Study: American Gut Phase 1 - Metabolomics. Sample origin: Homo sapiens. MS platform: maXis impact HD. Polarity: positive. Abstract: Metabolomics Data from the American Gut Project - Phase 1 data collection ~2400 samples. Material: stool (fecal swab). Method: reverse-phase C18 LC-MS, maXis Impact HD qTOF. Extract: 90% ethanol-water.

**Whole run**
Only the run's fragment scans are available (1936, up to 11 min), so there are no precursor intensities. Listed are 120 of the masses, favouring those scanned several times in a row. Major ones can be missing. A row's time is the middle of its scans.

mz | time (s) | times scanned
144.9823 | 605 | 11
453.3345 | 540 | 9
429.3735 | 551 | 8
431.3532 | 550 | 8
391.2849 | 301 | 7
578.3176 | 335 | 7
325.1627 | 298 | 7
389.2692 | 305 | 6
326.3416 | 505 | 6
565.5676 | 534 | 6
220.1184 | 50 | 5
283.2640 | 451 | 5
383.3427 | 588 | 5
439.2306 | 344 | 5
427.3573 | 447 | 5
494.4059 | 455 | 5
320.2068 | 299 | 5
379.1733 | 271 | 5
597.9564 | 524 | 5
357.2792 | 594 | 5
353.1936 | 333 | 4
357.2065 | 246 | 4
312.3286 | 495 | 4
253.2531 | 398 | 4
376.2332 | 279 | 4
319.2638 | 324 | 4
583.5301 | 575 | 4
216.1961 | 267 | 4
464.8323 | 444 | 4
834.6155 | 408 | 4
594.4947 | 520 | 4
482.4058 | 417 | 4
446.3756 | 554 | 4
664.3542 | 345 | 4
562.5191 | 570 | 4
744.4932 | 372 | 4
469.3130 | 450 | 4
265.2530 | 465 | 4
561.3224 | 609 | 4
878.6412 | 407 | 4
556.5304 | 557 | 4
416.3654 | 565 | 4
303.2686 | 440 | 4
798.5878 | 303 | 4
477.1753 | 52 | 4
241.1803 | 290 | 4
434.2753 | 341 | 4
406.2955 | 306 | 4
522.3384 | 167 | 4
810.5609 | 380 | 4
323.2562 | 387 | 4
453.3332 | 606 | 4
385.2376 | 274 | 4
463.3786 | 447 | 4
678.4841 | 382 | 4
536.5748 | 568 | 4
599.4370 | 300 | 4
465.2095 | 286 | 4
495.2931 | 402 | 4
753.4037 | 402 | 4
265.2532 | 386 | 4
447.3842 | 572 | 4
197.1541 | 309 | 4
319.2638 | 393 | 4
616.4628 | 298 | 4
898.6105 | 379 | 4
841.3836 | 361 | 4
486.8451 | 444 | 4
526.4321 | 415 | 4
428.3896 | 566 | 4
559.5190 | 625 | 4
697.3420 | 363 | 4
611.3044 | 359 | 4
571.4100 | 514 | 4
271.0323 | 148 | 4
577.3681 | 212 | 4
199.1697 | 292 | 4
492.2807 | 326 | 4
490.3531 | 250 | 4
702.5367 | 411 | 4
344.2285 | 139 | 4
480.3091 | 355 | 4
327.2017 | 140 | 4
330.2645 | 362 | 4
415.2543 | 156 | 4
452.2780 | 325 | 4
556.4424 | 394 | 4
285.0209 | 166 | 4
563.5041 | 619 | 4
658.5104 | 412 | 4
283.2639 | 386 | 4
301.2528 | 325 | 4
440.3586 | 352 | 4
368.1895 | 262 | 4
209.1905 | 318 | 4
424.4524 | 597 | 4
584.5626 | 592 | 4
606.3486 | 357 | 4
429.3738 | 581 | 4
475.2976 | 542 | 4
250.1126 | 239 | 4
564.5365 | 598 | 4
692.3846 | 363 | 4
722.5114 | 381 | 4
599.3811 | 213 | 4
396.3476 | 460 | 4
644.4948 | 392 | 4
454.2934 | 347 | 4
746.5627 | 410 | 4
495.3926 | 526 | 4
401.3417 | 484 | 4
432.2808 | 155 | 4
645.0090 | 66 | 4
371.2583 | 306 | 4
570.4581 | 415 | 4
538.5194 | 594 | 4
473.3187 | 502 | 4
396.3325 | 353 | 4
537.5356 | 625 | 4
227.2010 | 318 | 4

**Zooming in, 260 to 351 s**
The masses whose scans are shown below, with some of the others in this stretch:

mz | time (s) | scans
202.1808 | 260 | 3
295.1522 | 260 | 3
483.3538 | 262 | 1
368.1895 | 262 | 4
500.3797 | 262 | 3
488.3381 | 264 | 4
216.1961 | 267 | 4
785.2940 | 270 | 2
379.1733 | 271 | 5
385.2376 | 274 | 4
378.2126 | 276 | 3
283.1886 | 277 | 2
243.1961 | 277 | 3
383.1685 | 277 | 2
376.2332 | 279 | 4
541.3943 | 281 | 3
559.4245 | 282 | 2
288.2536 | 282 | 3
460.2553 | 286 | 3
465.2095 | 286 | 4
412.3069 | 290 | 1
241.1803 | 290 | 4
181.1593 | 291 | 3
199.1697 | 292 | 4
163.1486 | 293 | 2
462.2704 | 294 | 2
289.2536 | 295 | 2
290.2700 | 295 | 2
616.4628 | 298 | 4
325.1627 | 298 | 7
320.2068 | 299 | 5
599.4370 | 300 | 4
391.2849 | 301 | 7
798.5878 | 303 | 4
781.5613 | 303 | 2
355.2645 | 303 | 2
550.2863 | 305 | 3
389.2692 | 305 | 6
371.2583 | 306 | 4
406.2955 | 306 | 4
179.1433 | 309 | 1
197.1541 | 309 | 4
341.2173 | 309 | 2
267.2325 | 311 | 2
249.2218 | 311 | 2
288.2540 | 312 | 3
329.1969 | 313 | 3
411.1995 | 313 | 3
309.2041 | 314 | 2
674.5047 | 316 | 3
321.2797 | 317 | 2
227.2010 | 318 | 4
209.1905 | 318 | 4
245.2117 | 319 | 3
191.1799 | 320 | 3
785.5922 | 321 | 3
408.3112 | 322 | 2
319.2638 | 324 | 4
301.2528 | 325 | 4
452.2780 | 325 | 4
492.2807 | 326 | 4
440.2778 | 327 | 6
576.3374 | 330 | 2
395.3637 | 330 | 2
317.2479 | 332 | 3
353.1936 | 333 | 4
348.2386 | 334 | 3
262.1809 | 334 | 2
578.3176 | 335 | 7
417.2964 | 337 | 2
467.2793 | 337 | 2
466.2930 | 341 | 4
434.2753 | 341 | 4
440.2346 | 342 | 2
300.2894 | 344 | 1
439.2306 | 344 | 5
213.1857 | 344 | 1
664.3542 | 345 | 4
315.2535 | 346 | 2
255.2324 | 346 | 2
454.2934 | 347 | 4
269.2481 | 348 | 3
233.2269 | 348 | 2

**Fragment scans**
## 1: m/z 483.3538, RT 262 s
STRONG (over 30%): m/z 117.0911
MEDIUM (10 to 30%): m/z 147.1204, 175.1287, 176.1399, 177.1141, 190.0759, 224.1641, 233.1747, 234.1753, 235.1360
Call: Tentatively PPG (8), CC(O)COC(C)COC(C)COC(C)COC(C)COC(C)COC(C)COC(C)CO (C24H50O9, [M+H]+).

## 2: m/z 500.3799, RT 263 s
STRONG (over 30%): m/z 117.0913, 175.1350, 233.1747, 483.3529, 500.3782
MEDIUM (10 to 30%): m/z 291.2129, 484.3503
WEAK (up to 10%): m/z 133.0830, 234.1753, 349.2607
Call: Appears at about the same time as scan 1, and the two masses fit one molecule, C24H50O9, as [M+H]+ there and [M+NH4]+ here. That would make the ion C24H54NO9+.
Peak assignments:
- 117.0913: C6H13O2+
- 175.1350: C12H17N+•
- 233.1747: C12H25O4+
- 483.3529: C24H51O9+ (NH3 lost)
- 484.3503: C23H50NO9+ (CH4 lost)
- 500.3782: C24H54NO9+ (precursor)

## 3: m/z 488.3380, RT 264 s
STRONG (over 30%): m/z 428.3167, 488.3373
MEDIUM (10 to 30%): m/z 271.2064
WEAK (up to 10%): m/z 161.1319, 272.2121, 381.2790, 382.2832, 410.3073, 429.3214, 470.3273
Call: Likely formula C29H45NO5 ([M+H]+, ion C29H46NO5+). Likely class: Steroids and steroid derivatives.
Peak assignments:
- 161.1319: C12H17+
- 271.2064: C19H27O+
- 381.2790: C26H37O2+
- 410.3073: C27H40NO2+ (C2H6O3 lost)
- 428.3167: C27H42NO3+ (C2H4O2 lost)
- 470.3273: C29H44NO4+ (H2O lost)
- 488.3373: C29H46NO5+ (precursor)

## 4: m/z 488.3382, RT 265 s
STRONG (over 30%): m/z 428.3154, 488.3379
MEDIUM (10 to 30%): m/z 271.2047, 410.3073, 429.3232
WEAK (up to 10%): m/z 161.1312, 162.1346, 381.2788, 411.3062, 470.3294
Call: Likely formula C29H45NO5 ([M+H]+, ion C29H46NO5+). Likely class: Steroids and steroid derivatives.
Peak assignments:
- 381.2788: C26H37O2+
- 410.3073: C27H40NO2+ (C2H6O3 lost)
- 428.3154: C27H42NO3+ (C2H4O2 lost)
- 429.3232: C27H43NO3+•
- 488.3379: C29H46NO5+ (precursor)

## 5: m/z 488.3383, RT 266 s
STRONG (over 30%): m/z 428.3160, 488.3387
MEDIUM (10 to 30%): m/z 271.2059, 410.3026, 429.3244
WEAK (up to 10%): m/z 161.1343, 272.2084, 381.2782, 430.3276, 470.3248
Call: Likely formula C29H45NO5 ([M+H]+, ion C29H46NO5+).
Peak assignments:
- 271.2059: C19H27O+
- 381.2782: C26H37O2+
- 410.3026: C24H42O5+•
- 428.3160: C27H42NO3+ (C2H4O2 lost)
- 429.3244: C27H43NO3+•
- 488.3387: C29H46NO5+ (precursor)

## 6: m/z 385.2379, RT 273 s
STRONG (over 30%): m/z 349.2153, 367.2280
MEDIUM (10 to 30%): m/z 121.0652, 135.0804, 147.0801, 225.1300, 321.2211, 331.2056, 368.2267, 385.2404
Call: Likely formula C24H32O4 ([M+H]+, ion C24H33O4+).
Possible structures for C24H32O4 [M+H]+ (probability):
- 0.29 CC(CCC(=O)O)C1CCC2C3CCC4=CC(=O)C=CC4(C)C3CC(=O)C12C
- 0.07 CC12C=CC(=O)C=C1CCC1C2CCC2(C)C1C1CCC1C2(O)CCC(=O)O
- 0.64 none of these
Peak assignments:
- 121.0652: C8H9O+
- 135.0804: C9H11O+
- 147.0801: C10H11O+
- 321.2211: C23H29O+ (CH2O2 + H2O lost)
- 331.2056: C24H27O+ (3 H2O lost)
- 349.2153: C24H29O2+ (2 H2O lost)
- 367.2280: C24H31O3+ (H2O lost)
- 385.2404: C24H33O4+ (precursor)

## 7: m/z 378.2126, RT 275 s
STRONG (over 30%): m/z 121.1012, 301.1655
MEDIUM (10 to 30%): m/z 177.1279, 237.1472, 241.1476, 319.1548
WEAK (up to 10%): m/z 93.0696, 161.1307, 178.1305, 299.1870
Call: Likely formula C17H28O8 ([M+NH4]+, ion C17H32NO8+).
Possible structures for C17H28O8 [M+NH4]+ (probability):
- 0.23 [5-acetyloxy-3,3-bis(2-acetyloxyethyl)pentyl] acetate, CC(=O)OCCC(CCOC(C)=O)(CCOC(C)=O)CCOC(C)=O
- 0.12 4,6,8-triacetyloxynonan-2-yl acetate, CC(=O)OC(C)CC(CC(CC(C)OC(C)=O)OC(C)=O)OC(C)=O
- 0.03 [(2R,3R,4R,5S)-3,4,5-triacetyloxynonan-2-yl] acetate, CCCCC(OC(C)=O)C(OC(C)=O)C(OC(C)=O)C(C)OC(C)=O
- 0.62 none of these
Peak assignments:
- 93.0696: C7H9+
- 121.1012: C9H13+
- 177.1279: C12H17O+
- 301.1655: C15H25O6+ (C2H7NO2 lost)

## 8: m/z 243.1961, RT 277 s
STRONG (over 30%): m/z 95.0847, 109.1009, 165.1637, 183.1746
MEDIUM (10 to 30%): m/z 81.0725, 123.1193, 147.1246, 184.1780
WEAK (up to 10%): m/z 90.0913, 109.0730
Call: Likely formula C14H26O3 ([M+H]+, ion C14H27O3+). This scan alone may not settle the call.
Peak assignments:
- 95.0847: C7H11+
- 109.1009: C8H13+
- 165.1637: C12H21+ (C2H6O3 lost)
- 183.1746: C12H23O+ (C2H4O2 lost)

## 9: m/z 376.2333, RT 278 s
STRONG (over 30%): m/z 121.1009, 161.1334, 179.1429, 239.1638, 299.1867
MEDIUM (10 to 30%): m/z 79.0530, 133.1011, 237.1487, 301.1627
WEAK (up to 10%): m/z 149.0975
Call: Likely formula C18H30O7 ([M+NH4]+, ion C18H34NO7+).
Peak assignments:
- 121.1009: C9H13+
- 161.1334: C12H17+
- 179.1429: C12H19O+
- 239.1638: C14H23O3+
- 299.1867: C16H27O5+ (C2H7NO2 lost)

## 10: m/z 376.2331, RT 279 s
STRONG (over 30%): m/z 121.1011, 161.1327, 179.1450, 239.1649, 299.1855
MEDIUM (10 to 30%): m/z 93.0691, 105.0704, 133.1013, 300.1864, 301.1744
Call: Likely formula C18H30O7 ([M+NH4]+, ion C18H34NO7+).
Peak assignments:
- 93.0691: C7H9+
- 105.0704: C8H9+
- 121.1011: C9H13+
- 161.1327: C12H17+
- 239.1649: C14H23O3+
- 299.1855: C16H27O5+ (C2H7NO2 lost)

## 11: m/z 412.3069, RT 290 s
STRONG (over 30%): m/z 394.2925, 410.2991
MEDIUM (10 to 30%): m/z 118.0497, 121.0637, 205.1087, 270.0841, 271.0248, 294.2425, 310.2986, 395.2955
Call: Best ion formula, uncertain: C23H42NO5+.

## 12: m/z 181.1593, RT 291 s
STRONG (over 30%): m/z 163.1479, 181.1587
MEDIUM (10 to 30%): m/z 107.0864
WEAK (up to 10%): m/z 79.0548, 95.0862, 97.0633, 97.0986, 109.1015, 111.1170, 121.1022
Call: Composition C12H21O+; not identified further. This scan alone may not settle the call.
Peak assignments:
- 79.0548: C6H7+
- 95.0862: C7H11+ (C5H10O lost)
- 107.0864: C8H11+ (C4H10O lost)
- 109.1015: C8H13+ (C4H8O lost)
- 111.1170: C8H15+ (C4H6O lost)
- 121.1022: C9H13+ (C3H8O lost)
- 163.1479: C12H19+ (H2O lost)
- 181.1587: C12H21O+ (precursor)

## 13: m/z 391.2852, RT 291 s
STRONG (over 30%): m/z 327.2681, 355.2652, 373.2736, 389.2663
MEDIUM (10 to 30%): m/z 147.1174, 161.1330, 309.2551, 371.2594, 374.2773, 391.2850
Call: Composition C24H39O4+; not identified further. Likely class: Steroids and steroid derivatives.
Peak assignments:
- 147.1174: C11H15+
- 161.1330: C12H17+
- 327.2681: C23H35O+ (CH2O2 + H2O lost)
- 373.2736: C24H37O3+ (H2O lost)
- 391.2850: C24H39O4+ (precursor)

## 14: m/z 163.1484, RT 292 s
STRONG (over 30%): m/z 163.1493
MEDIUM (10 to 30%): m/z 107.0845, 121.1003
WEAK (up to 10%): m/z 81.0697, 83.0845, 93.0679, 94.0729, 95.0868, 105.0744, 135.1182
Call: Composition C12H19+; not identified further. This scan alone may not settle the call.

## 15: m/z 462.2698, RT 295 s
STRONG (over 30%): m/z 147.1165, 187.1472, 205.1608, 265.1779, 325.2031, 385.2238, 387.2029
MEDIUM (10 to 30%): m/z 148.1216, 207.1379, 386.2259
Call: Best ion formula, uncertain: C20H41NNaO9+. This ion alone may not settle the call.

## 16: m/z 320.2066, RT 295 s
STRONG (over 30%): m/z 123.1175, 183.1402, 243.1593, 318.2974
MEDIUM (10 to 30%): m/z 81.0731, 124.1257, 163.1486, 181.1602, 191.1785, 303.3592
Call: Best ion formula, uncertain: C15H30NO6+. This scan alone may not settle the call.

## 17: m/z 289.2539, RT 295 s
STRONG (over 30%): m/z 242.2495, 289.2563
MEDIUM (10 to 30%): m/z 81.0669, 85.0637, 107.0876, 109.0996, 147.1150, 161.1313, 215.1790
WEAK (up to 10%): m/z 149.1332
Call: Fragments with one fitting formula: 149.1332 C11H17+.

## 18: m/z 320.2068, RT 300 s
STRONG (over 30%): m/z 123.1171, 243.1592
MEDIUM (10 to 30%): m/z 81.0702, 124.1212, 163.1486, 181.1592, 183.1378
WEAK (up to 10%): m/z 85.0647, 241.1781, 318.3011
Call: Likely formula C15H26O6 ([M+NH4]+, ion C15H30NO6+).
Peak assignments:
- 81.0702: C6H9+
- 85.0647: C5H9O+
- 123.1171: C9H15+
- 163.1486: C12H19+
- 181.1592: C12H21O+
- 183.1378: C11H19O2+
- 243.1592: C13H23O4+ (C2H7NO2 lost)

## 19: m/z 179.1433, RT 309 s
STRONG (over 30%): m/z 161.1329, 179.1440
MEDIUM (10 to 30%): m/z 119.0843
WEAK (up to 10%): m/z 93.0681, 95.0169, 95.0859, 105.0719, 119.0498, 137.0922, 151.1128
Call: Likely formula C12H18O ([M+H]+, ion C12H19O+). This scan alone may not settle the call.
Peak assignments:
- 95.0859: C7H11+ (C5H8O lost)
- 151.1128: C10H15O+ (C2H4 lost)
- 161.1329: C12H17+ (H2O lost)
- 179.1440: C12H19O+ (precursor)

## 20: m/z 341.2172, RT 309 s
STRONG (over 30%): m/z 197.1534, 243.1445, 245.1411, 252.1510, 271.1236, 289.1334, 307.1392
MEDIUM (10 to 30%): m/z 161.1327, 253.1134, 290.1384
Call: Unassigned.

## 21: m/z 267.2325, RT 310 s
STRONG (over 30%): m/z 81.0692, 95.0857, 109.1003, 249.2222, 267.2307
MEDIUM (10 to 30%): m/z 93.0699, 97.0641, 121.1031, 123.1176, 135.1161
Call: Likely formula C17H30O2 ([M+H]+, ion C17H31O2+). This scan alone may not settle the call.
Peak assignments:
- 81.0692: C6H9+
- 93.0699: C7H9+
- 95.0857: C7H11+
- 97.0641: C6H9O+
- 123.1176: C9H15+
- 135.1161: C10H15+
- 249.2222: C17H29O+ (H2O lost)
- 267.2307: C17H31O2+ (precursor)

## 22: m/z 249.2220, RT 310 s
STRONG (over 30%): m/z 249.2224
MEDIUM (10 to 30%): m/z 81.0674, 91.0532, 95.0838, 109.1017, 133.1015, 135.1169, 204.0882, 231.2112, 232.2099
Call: Best ion formula, uncertain: C17H29O+.

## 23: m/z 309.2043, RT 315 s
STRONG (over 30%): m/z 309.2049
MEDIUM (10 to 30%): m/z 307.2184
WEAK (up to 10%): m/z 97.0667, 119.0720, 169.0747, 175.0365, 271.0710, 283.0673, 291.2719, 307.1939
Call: Best ion formula, uncertain: C16H30NaO4+. This scan alone may not settle the call.

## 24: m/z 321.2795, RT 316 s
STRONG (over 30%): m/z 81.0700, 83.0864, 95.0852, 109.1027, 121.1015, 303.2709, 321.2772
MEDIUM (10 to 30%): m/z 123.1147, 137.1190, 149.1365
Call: Fragments with one fitting formula: 121.1015 C9H13+, 95.0852 C7H11+, 81.0700 C6H9+.

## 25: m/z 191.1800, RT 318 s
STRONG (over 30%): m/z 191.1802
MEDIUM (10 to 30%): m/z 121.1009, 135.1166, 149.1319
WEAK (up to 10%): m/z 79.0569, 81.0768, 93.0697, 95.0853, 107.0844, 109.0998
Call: Composition C14H23+; not identified further. This scan alone may not settle the call.
Peak assignments:
- 93.0697: C7H9+ (C7H14 lost)
- 95.0853: C7H11+ (C7H12 lost)
- 121.1009: C9H13+ (C5H10 lost)
- 135.1166: C10H15+ (C4H8 lost)
- 149.1319: C11H17+ (C3H6 lost)
- 191.1802: C14H23+ (precursor)

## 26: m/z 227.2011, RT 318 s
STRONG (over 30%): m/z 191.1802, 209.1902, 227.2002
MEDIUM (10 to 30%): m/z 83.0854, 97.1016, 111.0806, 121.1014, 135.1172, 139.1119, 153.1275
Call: Tentatively delta-Tetradecalactone, CCCCCCCCCC1CCCC(=O)O1 or a related isomer (C14H26O2, [M+H]+). Likely class: Lactones.
Possible structures for C14H26O2 [M+H]+ (probability):
- 0.36 delta-Tetradecalactone, CCCCCCCCCC1CCCC(=O)O1
- 0.07 gamma-Tetradecalactone, CCCCCCCCCCC1CCC(=O)O1
- 0.04 8-heptyloxocan-2-one, CCCCCCCC1CCCCCC(=O)O1
- 0.53 none of these
Peak assignments:
- 83.0854: C6H11+
- 97.1016: C7H13+
- 111.0806: C7H11O+
- 121.1014: C9H13+
- 139.1119: C9H15O+ (C5H12O lost)
- 153.1275: C10H17O+ (C4H10O lost)
- 191.1802: C14H23+ (2 H2O lost)
- 209.1902: C14H25O+ (H2O lost)
- 227.2002: C14H27O2+ (precursor)

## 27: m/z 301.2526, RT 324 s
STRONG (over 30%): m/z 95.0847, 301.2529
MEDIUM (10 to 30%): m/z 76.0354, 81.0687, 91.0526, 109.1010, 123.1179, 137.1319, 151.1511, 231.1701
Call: Best ion formula, uncertain: C21H33O+.

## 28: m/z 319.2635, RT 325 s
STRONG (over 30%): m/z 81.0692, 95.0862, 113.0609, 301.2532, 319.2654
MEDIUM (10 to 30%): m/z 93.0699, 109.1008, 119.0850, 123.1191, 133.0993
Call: Composition C21H35O2+; not identified further.

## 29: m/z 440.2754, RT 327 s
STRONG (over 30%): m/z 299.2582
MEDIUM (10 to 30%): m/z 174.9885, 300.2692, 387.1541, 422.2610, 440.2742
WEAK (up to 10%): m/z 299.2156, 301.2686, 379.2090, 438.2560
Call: Tentative formulas, best first: C22H38N3O6+, score 0.26.

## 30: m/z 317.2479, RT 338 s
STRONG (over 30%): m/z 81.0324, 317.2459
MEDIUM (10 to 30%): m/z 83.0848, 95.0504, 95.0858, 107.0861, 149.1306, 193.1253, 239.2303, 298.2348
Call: Fragments with one fitting formula: 107.0861 C8H11+, 95.0858 C7H11+.

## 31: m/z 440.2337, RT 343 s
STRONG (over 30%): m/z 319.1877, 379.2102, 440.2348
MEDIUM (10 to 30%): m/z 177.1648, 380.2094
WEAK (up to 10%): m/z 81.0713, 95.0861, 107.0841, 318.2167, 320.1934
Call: Best ion formula, uncertain: C21H36NaO8+. What was isolated is the M+1 isotope of that ion.

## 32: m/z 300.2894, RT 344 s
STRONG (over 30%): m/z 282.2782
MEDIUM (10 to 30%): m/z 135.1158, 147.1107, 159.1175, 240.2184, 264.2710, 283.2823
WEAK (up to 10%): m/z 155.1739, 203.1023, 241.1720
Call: Composition C18H38NO2+; not identified further.

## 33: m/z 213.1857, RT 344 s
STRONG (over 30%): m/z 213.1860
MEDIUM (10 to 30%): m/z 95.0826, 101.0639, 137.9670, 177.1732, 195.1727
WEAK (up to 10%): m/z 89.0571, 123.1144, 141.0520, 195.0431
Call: Composition C13H25O2+; not identified further. This scan alone may not settle the call.

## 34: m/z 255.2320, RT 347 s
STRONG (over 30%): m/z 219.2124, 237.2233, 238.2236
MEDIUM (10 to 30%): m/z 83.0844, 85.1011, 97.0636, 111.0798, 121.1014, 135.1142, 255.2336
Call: Composition C16H31O2+; not identified further. This scan alone may not settle the call.

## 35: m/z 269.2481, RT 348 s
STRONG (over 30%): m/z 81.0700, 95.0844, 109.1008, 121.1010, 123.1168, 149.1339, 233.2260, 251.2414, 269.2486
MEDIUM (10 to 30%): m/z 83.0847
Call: Composition C17H33O2+; not identified further. This scan alone may not settle the call.
Peak assignments:
- 81.0700: C6H9+
- 83.0847: C6H11+
- 109.1008: C8H13+
- 121.1010: C9H13+
- 123.1168: C9H15+
- 233.2260: C17H29+ (2 H2O lost)
- 269.2486: C17H33O2+ (precursor)

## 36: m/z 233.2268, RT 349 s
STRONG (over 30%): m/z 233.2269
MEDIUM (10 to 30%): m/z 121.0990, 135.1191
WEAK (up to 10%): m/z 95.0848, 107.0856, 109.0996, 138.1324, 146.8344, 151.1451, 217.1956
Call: Best ion formula, uncertain: C17H29+.

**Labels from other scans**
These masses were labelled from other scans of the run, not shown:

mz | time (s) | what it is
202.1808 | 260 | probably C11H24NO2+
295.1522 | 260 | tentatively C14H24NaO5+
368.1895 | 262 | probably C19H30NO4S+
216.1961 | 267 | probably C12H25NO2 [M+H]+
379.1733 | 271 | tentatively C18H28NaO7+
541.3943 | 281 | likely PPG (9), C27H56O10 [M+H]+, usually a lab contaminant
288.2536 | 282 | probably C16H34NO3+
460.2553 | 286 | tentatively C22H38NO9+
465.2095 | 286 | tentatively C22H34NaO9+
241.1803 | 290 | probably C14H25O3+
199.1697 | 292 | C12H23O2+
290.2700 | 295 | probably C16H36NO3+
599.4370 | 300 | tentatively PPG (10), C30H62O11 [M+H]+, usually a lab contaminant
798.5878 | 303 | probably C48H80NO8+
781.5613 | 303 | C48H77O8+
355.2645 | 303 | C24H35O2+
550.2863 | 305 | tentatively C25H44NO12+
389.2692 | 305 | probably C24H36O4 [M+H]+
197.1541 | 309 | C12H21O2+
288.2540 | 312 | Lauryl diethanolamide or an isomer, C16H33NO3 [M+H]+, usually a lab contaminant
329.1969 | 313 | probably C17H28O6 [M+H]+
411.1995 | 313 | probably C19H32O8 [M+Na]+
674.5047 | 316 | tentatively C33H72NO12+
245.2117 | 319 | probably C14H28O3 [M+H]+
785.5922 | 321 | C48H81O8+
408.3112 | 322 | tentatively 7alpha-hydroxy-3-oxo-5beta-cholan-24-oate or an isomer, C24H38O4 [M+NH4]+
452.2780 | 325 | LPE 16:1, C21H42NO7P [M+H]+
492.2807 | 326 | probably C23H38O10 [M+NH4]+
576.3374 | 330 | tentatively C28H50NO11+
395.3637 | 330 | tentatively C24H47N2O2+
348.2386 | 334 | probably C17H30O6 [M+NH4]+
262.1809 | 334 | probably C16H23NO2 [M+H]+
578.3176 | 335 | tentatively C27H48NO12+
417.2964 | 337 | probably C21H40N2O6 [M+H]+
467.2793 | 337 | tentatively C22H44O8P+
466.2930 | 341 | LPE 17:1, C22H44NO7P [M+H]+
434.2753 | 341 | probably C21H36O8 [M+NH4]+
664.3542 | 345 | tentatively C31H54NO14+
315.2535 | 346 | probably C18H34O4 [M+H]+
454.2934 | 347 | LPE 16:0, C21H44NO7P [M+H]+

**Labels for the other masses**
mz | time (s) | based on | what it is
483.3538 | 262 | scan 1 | tentatively PPG (8), C24H50O9 [M+H]+, usually a lab contaminant
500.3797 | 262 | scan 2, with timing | probably [M+NH4]+ of the molecule that gives 483.3538 (tentatively PPG (8)), usually a lab contaminant
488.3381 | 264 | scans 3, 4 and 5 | probably C29H45NO5 [M+H]+
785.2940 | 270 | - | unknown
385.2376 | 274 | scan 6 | probably C24H32O4 [M+H]+
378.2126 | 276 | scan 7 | probably C17H28O8 [M+NH4]+
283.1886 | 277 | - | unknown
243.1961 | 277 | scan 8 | probably C14H26O3 [M+H]+
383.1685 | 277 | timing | probably [M+Na]+ of the molecule that gives 378.2126 (C17H28O8)
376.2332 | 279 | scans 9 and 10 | probably C18H30O7 [M+NH4]+
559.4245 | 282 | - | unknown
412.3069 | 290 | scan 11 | tentatively C23H42NO5+
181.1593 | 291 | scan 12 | probably C12H21O+
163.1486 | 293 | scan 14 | probably C12H19+
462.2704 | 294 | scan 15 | tentatively C20H41NNaO9+
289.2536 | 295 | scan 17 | unknown
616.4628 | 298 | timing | probably [M+NH4]+ of the molecule that gives 599.4370 (tentatively PPG (10)), usually a lab contaminant
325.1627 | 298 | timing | probably [M+Na]+ of the molecule that gives 320.2068 (C15H26O6)
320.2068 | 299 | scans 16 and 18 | probably C15H26O6 [M+NH4]+
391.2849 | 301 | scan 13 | C24H39O4+
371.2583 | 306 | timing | probably [M+H-H2O]+ of the molecule that gives 389.2692 (C24H36O4)
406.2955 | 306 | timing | probably [M+NH4]+ of the molecule that gives 389.2692 (C24H36O4)
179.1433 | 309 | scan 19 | probably C12H18O [M+H]+
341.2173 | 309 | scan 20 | unknown
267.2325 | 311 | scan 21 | probably C17H30O2 [M+H]+
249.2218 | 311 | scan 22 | tentatively C17H29O+
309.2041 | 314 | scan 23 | tentatively C16H30NaO4+
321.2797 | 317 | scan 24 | unknown
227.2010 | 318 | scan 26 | tentatively delta-Tetradecalactone or an isomer, C14H26O2 [M+H]+
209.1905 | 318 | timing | probably [M+H-H2O]+ of the molecule that gives 227.2010 (tentatively delta-Tetradecalactone or an isomer)
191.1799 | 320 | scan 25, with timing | probably [M+H-2H2O]+ of the molecule that gives 227.2010 (tentatively delta-Tetradecalactone or an isomer)
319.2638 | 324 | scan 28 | probably C21H35O2+
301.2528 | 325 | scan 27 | tentatively C21H33O+
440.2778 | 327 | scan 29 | unknown
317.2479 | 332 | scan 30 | unknown
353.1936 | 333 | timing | probably [M+Na]+ of the molecule that gives 348.2386 (C17H30O6)
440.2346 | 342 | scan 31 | perhaps an isotope peak of C21H36NaO8+
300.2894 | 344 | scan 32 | probably C18H38NO2+
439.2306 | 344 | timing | probably [M+Na]+ of the molecule that gives 434.2753 (C21H36O8)
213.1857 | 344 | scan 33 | probably C13H25O2+
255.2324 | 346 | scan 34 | probably C16H31O2+
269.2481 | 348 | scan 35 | probably C17H33O2+
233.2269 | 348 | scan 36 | tentatively C17H29+

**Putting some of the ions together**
- At 262 s, 2 masses probably come from one molecule, tentatively PPG (8) (C24H50O9), usually a lab contaminant: 483.3538 [M+H]+ and 500.3797 [M+NH4]+.
- At 276 s, 2 masses probably come from one molecule, C17H28O8: 378.2126 [M+NH4]+ and 383.1685 [M+Na]+.
- At 299 s, 2 masses probably come from one molecule, C15H26O6: 320.2068 [M+NH4]+ and 325.1627 [M+Na]+.
- At 300 s, 2 masses probably come from one molecule, tentatively PPG (10) (C30H62O11), usually a lab contaminant: 599.4370 [M+H]+ and 616.4628 [M+NH4]+.
- At 305 s, 3 masses probably come from one molecule, C24H36O4: 389.2692 [M+H]+, 406.2955 [M+NH4]+ and 371.2583 [M+H-H2O]+.
- At 318 s, 3 masses probably come from one molecule, tentatively delta-Tetradecalactone or an isomer (C14H26O2): 227.2010 [M+H]+, 209.1905 [M+H-H2O]+ and 191.1799 [M+H-2H2O]+.
- At 334 s, 2 masses probably come from one molecule, C17H30O6: 348.2386 [M+NH4]+ and 353.1936 [M+Na]+.
- At 341 s, 2 masses probably come from one molecule, C21H36O8: 434.2753 [M+NH4]+ and 439.2306 [M+Na]+.